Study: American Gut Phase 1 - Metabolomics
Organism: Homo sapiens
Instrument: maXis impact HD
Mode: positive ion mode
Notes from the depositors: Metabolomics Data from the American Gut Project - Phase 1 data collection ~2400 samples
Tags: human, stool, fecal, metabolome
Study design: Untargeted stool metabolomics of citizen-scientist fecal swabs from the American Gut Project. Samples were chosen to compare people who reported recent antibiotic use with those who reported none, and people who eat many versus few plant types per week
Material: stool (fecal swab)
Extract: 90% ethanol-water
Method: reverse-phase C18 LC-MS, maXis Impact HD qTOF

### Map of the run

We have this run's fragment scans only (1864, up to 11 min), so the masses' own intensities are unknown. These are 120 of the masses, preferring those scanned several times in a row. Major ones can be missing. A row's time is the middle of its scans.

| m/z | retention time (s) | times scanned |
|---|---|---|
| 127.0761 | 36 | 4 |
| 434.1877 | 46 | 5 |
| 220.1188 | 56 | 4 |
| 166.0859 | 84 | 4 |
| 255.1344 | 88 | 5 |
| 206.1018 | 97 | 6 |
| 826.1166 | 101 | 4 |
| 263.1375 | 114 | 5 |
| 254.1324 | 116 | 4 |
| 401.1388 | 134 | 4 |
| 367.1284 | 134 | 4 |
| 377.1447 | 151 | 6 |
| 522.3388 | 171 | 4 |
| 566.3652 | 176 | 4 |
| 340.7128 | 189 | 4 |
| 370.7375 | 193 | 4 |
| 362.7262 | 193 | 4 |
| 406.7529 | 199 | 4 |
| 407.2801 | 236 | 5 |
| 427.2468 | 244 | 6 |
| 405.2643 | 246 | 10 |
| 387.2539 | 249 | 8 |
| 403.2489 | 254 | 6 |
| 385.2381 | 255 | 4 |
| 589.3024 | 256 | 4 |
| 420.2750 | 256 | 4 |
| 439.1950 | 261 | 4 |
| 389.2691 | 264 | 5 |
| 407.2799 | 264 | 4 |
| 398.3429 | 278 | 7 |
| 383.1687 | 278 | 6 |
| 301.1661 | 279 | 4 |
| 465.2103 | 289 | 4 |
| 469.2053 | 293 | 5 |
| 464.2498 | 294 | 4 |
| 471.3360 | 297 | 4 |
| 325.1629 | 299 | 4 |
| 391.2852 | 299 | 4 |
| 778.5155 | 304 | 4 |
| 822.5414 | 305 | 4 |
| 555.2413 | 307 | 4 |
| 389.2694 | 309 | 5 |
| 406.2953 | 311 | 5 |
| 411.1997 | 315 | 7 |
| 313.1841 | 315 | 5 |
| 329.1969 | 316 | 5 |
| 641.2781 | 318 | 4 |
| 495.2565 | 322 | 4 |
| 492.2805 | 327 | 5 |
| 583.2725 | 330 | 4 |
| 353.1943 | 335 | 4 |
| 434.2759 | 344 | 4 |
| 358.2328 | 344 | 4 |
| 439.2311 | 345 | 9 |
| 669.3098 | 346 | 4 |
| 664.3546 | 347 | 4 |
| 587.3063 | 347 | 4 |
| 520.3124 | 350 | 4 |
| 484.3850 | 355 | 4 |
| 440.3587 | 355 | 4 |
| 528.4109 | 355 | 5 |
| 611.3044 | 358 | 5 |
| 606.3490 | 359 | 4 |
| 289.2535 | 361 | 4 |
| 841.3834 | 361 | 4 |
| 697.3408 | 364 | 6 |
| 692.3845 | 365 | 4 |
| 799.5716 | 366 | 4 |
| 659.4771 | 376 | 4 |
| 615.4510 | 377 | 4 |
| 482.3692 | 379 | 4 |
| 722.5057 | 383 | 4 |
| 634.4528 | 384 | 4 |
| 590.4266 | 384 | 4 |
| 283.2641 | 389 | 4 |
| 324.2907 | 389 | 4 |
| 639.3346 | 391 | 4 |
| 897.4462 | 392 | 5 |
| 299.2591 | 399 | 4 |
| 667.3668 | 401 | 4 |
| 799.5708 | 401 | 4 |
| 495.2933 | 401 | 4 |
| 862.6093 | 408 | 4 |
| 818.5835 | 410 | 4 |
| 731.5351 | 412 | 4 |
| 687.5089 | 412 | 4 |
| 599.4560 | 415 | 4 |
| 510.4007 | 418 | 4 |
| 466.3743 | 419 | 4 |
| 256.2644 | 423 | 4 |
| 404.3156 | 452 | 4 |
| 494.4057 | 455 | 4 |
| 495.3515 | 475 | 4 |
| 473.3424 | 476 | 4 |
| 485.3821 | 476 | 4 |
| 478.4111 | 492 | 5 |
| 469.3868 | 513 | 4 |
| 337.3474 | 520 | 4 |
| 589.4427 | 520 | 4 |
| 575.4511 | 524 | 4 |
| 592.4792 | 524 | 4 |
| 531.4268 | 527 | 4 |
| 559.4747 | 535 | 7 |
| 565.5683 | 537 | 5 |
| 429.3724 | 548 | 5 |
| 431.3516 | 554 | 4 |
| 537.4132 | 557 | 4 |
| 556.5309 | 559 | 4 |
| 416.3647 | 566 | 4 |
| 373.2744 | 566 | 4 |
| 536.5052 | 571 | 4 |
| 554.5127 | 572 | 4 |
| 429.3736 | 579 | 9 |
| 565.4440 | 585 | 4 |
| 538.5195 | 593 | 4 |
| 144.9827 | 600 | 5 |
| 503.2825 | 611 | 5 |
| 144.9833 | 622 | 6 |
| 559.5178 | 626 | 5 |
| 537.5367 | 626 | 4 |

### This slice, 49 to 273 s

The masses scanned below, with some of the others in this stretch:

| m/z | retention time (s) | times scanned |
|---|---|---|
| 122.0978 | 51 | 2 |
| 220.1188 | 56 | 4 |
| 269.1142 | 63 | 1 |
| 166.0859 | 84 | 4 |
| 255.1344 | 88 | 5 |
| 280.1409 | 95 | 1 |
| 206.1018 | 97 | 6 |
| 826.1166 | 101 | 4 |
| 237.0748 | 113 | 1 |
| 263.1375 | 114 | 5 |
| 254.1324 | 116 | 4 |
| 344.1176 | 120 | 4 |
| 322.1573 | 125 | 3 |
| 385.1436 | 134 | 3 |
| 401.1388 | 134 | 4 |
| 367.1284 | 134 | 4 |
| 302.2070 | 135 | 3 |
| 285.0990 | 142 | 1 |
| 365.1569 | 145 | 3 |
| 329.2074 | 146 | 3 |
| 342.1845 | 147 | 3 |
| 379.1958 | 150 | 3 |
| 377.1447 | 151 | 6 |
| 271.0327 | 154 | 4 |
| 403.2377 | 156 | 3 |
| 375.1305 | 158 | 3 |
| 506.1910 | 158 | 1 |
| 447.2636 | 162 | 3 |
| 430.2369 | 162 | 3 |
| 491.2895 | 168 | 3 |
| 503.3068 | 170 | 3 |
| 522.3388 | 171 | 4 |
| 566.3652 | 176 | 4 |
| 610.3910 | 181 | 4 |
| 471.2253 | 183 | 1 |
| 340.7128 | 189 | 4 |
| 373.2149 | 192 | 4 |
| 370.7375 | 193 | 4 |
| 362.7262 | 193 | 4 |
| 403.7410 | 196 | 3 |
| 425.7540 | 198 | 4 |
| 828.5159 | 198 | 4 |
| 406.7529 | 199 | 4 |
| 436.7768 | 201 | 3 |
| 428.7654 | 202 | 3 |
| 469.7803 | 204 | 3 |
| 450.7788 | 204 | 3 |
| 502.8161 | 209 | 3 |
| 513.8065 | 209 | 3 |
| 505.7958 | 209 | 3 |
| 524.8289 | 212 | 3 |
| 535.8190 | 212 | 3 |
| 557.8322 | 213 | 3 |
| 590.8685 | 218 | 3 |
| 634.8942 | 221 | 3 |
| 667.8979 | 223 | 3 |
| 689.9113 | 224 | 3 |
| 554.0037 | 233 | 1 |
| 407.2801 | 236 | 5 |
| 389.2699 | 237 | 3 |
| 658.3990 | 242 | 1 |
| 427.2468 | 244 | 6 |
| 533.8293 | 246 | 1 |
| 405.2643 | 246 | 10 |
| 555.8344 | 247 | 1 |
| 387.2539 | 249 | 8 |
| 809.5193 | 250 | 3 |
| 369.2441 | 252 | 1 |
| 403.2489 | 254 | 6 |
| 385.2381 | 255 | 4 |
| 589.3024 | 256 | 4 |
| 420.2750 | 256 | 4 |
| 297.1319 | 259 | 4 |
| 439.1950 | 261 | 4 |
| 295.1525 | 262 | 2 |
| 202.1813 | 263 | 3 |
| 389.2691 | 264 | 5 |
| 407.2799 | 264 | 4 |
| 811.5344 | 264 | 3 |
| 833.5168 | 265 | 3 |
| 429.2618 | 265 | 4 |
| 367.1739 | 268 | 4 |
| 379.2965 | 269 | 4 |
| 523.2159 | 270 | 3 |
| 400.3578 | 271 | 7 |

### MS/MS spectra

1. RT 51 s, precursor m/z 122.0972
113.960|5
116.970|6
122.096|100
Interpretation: Tentative composition C8H12N+. This scan alone may not settle the call.

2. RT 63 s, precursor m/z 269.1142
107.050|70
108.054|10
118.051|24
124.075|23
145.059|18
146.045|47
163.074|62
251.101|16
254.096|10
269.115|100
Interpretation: No confident formula. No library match.

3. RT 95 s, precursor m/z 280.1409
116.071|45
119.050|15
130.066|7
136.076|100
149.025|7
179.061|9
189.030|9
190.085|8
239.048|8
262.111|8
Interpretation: Low-mass fragments fit 116.071 C5H10NO2+. Formula candidates: C11H22NO7+ 0.32; C12H26NO2S2+ 0.08. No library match.

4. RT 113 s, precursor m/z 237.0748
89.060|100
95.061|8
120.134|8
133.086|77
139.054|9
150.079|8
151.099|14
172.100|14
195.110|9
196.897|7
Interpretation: Low-mass fragments fit 95.061 C5H7N2+, 89.060 C4H9O2+. Commonly read as 89.060 (polyethylene glycol unit), though other structures fit. Formula candidates: C12H13O5+ 0.43. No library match.

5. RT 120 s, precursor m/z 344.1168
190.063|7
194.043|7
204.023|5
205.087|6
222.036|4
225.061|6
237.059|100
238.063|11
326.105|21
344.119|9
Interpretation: Reads as calcium adduct ion (CaC17H22NO4+).

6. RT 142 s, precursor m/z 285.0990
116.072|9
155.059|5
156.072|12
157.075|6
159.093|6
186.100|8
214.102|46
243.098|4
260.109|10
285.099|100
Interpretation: Low-mass fragments fit 116.072 C5H10NO2+. No confident formula. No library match.

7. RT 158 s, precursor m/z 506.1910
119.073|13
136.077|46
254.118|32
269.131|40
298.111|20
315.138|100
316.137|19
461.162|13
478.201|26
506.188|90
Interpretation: Formula candidates: C25H29N3NaO7+ 0.15; C27H28N3O7+ 0.11. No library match.

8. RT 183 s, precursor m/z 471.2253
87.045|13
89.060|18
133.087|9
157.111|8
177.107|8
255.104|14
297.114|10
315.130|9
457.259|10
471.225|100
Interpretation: Low-mass fragments fit 89.060 C4H9O2+, 87.045 C4H7O2+. Commonly read as 89.060 (polyethylene glycol unit), though other structures fit. No confident formula. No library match.

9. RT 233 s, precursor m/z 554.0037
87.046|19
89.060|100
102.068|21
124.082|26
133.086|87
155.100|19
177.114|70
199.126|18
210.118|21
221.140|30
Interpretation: Low-mass fragments fit 89.060 C4H9O2+. Commonly read as 89.060 (polyethylene glycol unit), though other structures fit. No confident formula. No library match.

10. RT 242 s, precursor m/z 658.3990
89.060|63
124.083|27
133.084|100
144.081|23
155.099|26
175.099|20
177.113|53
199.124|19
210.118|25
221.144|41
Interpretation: Low-mass fragments fit 89.060 C4H9O2+. Commonly read as 89.060 (polyethylene glycol unit), though other structures fit. No confident formula. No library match.

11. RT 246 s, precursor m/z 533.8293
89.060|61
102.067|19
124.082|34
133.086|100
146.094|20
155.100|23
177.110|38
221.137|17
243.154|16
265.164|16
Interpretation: Low-mass fragments fit 89.060 C4H9O2+. Commonly read as 89.060 (polyethylene glycol unit), though other structures fit. No confident formula. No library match.

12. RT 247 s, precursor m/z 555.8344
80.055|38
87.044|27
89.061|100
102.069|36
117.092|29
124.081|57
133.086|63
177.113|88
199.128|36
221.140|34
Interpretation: Low-mass fragments fit 89.061 C4H9O2+, 87.044 C4H7O2+. Commonly read as 89.061 (polyethylene glycol unit), though other structures fit. No confident formula. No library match.

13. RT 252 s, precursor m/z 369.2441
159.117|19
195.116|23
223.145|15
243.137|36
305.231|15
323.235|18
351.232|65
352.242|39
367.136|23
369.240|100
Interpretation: Low-mass fragments fit 159.117 C12H15+. No confident formula. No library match.

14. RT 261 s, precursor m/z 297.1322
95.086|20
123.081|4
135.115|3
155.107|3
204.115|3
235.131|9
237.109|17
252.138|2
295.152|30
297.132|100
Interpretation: Likely formula C13H22O6 ([M+Na]+, ion C13H22NaO6+).
Chance of each structure for C13H22O6 [M+Na]+: 0.24 2,2-bis(acetyloxymethyl)pentyl acetate, CCCC(COC(C)=O)(COC(C)=O)COC(C)=O | 0.04 CCCCC(OC(C)=O)C(COC(C)=O)OC(C)=O (in silico) | 0.04 4,7-diacetyloxyheptyl acetate, CC(=O)OCCCC(CCCOC(C)=O)OC(C)=O | 0.03 (3,5-diacetyloxy-2,4-dimethylpentyl) acetate, CC(=O)OCC(C)C(OC(C)=O)C(C)COC(C)=O | 0.65 none of these

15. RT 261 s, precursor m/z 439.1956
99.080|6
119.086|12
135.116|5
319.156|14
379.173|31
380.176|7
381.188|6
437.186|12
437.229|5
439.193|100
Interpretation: Precursor loses C2H4O2 to 379.173. Tentative composition C20H32NaO9+. This scan alone may not settle the call.

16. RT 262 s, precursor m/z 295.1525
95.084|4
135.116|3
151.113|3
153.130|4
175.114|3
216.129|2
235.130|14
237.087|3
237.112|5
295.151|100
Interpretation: Precursor loses C2H4O2 to 235.130. Tentative composition C14H24NaO5+.
Chance of each structure for C14H24O5 [M+Na]+: 0.19 CC(=O)OC1CC(C(C)(C)O)C(OC(C)=O)CC1C | 0.81 none of these

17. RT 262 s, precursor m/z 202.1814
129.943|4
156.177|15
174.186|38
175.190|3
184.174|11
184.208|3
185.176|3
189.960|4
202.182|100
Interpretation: Precursor loses CO to 174.186, CH2O2 to 156.177. Likely formula C11H23NO2 ([M+H]+, ion C11H24NO2+). This scan alone may not settle the call.

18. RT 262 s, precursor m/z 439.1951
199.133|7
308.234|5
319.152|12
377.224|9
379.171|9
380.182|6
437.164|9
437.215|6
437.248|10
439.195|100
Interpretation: Tentative composition C20H32NaO9+.

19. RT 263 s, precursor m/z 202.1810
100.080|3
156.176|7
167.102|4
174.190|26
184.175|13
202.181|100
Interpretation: Precursor loses CH2O2 to 156.176. The ion is C11H24NO2+. This scan alone may not settle the call.

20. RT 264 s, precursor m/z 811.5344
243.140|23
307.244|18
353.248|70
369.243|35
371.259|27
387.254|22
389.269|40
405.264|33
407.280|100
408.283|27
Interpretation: Tentative composition C48H73O10+. What was isolated is the M+2 isotope of that ion.

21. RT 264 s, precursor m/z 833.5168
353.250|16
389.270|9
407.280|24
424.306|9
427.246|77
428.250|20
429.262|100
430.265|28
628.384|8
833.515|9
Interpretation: Tentative composition C48H72NaO10+. What was isolated is the M+2 isotope of that ion.

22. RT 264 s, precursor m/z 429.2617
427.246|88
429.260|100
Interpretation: Tentative composition C24H38NaO5+.

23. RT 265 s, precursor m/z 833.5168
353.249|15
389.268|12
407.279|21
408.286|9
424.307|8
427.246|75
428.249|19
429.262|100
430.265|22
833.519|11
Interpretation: Tentative composition C48H72NaO10+. What was isolated is the M+2 isotope of that ion.

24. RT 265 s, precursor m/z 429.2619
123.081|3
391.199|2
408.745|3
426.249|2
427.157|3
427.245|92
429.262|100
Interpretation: Tentative composition C24H38NaO5+.

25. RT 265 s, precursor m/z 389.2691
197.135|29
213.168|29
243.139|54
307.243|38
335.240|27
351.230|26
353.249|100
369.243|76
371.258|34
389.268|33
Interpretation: Precursor loses H2O to 371.258, 2 H2O to 353.249, 3 H2O to 335.240. [M+H-H2O]+ of C24H38O5; a weak lead is 7-Ketodeoxycholic acid, CC(CCC(=O)O)C1CCC2C3C(=O)CC4CC(O)CCC4(C)C3CC(O)C12C or something close to it.
Chance of each structure: 0.35 7-Ketodeoxycholic acid, CC(CCC(=O)O)C1CCC2C3C(=O)CC4CC(O)CCC4(C)C3CC(O)C12C as [M+H-H2O]+ | 0.13 3,12-Diketocholanic acid, CC(CCC(=O)O)C1CCC2C3CCC4CC(=O)CCC4(C)C3CC(=O)C12C as [M+H]+ | 0.52 none of these

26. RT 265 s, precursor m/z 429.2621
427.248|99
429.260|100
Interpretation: Tentative composition C24H38NaO5+.

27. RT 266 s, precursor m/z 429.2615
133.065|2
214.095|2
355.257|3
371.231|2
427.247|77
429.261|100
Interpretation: The ion is C24H38NaO5+.

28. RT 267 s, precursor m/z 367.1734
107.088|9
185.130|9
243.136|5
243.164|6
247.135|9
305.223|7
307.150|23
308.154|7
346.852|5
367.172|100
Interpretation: Tentative composition C17H28NaO7+.

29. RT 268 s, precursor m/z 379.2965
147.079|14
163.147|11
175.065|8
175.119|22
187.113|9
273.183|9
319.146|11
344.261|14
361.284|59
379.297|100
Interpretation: Precursor loses H2O + NH3 to 344.261. Tentative composition C22H39N2O3+.

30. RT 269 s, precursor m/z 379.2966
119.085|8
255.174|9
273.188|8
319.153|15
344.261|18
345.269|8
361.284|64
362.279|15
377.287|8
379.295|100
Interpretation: Precursor loses H2O + NH3 to 344.261. Tentative composition C22H39N2O3+.

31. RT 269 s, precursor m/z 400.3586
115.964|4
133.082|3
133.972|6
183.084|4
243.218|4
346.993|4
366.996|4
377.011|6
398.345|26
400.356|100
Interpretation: The ion is C27H46NO+. This scan alone may not settle the call.

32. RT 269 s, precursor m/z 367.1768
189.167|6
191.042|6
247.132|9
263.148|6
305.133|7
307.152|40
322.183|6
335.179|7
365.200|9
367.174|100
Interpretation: Tentative composition C19H27O7+. This scan alone may not settle the call.

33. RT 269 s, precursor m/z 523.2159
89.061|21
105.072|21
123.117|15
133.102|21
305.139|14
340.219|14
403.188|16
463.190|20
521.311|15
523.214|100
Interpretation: Tentative composition C24H36NaO11+. This scan alone may not settle the call.

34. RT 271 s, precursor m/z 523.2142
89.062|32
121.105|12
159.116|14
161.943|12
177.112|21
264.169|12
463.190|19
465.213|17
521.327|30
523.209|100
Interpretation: No confident formula. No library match.

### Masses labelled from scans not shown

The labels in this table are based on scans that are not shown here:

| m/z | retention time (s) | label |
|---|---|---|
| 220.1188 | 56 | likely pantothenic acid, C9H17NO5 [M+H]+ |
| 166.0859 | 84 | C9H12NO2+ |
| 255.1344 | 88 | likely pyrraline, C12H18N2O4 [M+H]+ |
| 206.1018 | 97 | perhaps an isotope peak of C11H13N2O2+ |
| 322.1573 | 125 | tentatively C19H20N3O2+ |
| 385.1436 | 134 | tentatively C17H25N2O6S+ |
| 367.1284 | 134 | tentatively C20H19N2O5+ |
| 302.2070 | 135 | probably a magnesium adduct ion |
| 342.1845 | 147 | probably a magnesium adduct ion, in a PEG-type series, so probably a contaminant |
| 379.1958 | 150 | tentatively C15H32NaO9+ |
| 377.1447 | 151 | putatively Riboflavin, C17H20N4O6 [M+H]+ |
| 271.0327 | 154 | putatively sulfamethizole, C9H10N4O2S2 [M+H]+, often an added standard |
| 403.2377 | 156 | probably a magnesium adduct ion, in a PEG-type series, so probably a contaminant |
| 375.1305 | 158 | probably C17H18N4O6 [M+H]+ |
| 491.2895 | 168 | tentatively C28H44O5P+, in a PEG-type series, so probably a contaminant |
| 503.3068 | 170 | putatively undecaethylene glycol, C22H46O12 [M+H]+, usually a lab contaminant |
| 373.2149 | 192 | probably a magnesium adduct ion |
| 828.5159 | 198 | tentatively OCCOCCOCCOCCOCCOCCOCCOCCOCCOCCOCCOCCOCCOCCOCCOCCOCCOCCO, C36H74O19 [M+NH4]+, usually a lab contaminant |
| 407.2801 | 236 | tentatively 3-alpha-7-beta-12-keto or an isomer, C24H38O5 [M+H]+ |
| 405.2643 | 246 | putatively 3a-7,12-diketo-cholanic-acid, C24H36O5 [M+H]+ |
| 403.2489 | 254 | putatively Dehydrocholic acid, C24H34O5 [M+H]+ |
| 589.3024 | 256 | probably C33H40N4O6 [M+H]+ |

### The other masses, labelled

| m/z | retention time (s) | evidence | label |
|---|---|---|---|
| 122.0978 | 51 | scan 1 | tentatively C8H12N+ |
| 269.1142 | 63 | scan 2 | unlabelled |
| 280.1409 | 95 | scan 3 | unlabelled |
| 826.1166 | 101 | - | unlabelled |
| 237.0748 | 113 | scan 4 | unlabelled |
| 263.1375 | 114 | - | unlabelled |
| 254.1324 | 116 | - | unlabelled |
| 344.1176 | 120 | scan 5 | probably a calcium adduct ion |
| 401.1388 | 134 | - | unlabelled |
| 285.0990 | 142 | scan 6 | unlabelled |
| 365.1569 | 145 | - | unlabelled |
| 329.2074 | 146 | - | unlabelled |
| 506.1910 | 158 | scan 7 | unlabelled |
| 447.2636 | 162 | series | probably an ethoxylated polymer, one of a series 44.026 Da apart in neutral mass |
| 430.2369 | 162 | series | probably an ethoxylated polymer, one of a series 44.026 Da apart in neutral mass |
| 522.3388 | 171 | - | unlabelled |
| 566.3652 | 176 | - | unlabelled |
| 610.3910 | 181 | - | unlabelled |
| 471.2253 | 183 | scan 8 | unlabelled |
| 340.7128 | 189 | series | probably an ethoxylated polymer, one of a series 44.026 Da apart in neutral mass |
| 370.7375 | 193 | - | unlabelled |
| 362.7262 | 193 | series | probably an ethoxylated polymer, one of a series 44.026 Da apart in neutral mass |
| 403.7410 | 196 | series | probably an ethoxylated polymer, one of a series 44.026 Da apart in neutral mass |
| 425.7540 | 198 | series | probably an ethoxylated polymer, one of a series 44.026 Da apart in neutral mass |
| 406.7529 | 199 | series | probably an ethoxylated polymer, one of a series 44.026 Da apart in neutral mass |
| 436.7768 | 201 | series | probably an ethoxylated polymer, one of a series 44.026 Da apart in neutral mass |
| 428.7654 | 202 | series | probably an ethoxylated polymer, one of a series 44.026 Da apart in neutral mass |
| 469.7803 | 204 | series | probably an ethoxylated polymer, one of a series 44.026 Da apart in neutral mass |
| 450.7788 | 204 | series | probably an ethoxylated polymer, one of a series 44.026 Da apart in neutral mass |
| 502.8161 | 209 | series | probably an ethoxylated polymer, one of a series 44.026 Da apart in neutral mass |
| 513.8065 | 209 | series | probably an ethoxylated polymer, one of a series 44.026 Da apart in neutral mass |
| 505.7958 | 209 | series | probably an ethoxylated polymer, one of a series 44.026 Da apart in neutral mass |
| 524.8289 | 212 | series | probably an ethoxylated polymer, one of a series 44.026 Da apart in neutral mass |
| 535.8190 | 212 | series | probably an ethoxylated polymer, one of a series 44.026 Da apart in neutral mass |
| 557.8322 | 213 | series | probably an ethoxylated polymer, one of a series 44.026 Da apart in neutral mass |
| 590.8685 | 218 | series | probably an ethoxylated polymer, one of a series 44.026 Da apart in neutral mass |
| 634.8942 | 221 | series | probably an ethoxylated polymer, one of a series 44.026 Da apart in neutral mass |
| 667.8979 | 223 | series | probably an ethoxylated polymer, one of a series 44.026 Da apart in neutral mass |
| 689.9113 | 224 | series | probably an ethoxylated polymer, one of a series 44.026 Da apart in neutral mass |
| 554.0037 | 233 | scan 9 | unlabelled |
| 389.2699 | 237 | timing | probably [M+H-H2O]+ of the molecule that gives 407.2801 (tentatively 3-alpha-7-beta-12-keto or an isomer) |
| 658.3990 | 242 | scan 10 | unlabelled |
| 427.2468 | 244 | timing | probably [M+Na]+ of the molecule that gives 405.2643 (putatively 3a-7,12-diketo-cholanic-acid) |
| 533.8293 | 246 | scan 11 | unlabelled |
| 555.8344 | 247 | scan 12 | unlabelled |
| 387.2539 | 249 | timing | probably [M+H-H2O]+ of the molecule that gives 405.2643 (putatively 3a-7,12-diketo-cholanic-acid) |
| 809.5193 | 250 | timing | probably [2M+H]+ of the molecule that gives 405.2643 (putatively 3a-7,12-diketo-cholanic-acid) |
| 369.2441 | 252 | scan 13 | unlabelled |
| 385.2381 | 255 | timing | probably [M+H-H2O]+ of the molecule that gives 403.2489 (putatively Dehydrocholic acid) |
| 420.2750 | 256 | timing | probably [M+NH4]+ of the molecule that gives 403.2489 (putatively Dehydrocholic acid) |
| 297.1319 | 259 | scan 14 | probably C13H22O6 [M+Na]+ |
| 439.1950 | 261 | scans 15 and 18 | tentatively C20H32NaO9+ |
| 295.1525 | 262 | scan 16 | tentatively C14H24NaO5+ |
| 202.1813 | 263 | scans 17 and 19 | probably C11H23NO2 [M+H]+ |
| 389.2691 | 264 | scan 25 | tentatively 7-Ketodeoxycholic acid or an isomer, C24H38O5 [M+H-H2O]+ |
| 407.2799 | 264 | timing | probably [M+H]+ of the molecule that gives 389.2691 (tentatively 7-Ketodeoxycholic acid or an isomer) |
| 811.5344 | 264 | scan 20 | perhaps an isotope peak of C48H73O10+ |
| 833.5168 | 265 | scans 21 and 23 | perhaps an isotope peak of C48H72NaO10+ |
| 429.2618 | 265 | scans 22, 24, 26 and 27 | tentatively C24H38NaO5+ |
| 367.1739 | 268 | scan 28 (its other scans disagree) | tentatively C17H28NaO7+ |
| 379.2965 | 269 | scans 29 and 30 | tentatively C22H39N2O3+ |
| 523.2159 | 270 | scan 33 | tentatively C24H36NaO11+ |
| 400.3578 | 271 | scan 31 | probably C27H46NO+ |

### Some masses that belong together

- At 236 s, 2 masses probably come from one molecule, tentatively 3-alpha-7-beta-12-keto or an isomer (C24H38O5): 407.2801 [M+H]+ and 389.2699 [M+H-H2O]+.
- At 246 s, 4 masses probably come from one molecule, putatively 3a-7,12-diketo-cholanic-acid (C24H36O5): 405.2643 [M+H]+, 427.2468 [M+Na]+, 387.2539 [M+H-H2O]+ and 809.5193 [2M+H]+.
- At 254 s, 3 masses probably come from one molecule, putatively Dehydrocholic acid (C24H34O5): 403.2489 [M+H]+, 420.2750 [M+NH4]+ and 385.2381 [M+H-H2O]+.
- At 264 s, 2 masses probably come from one molecule, tentatively 7-Ketodeoxycholic acid or an isomer (C24H38O5): 389.2691 [M+H-H2O]+ and 407.2799 [M+H]+.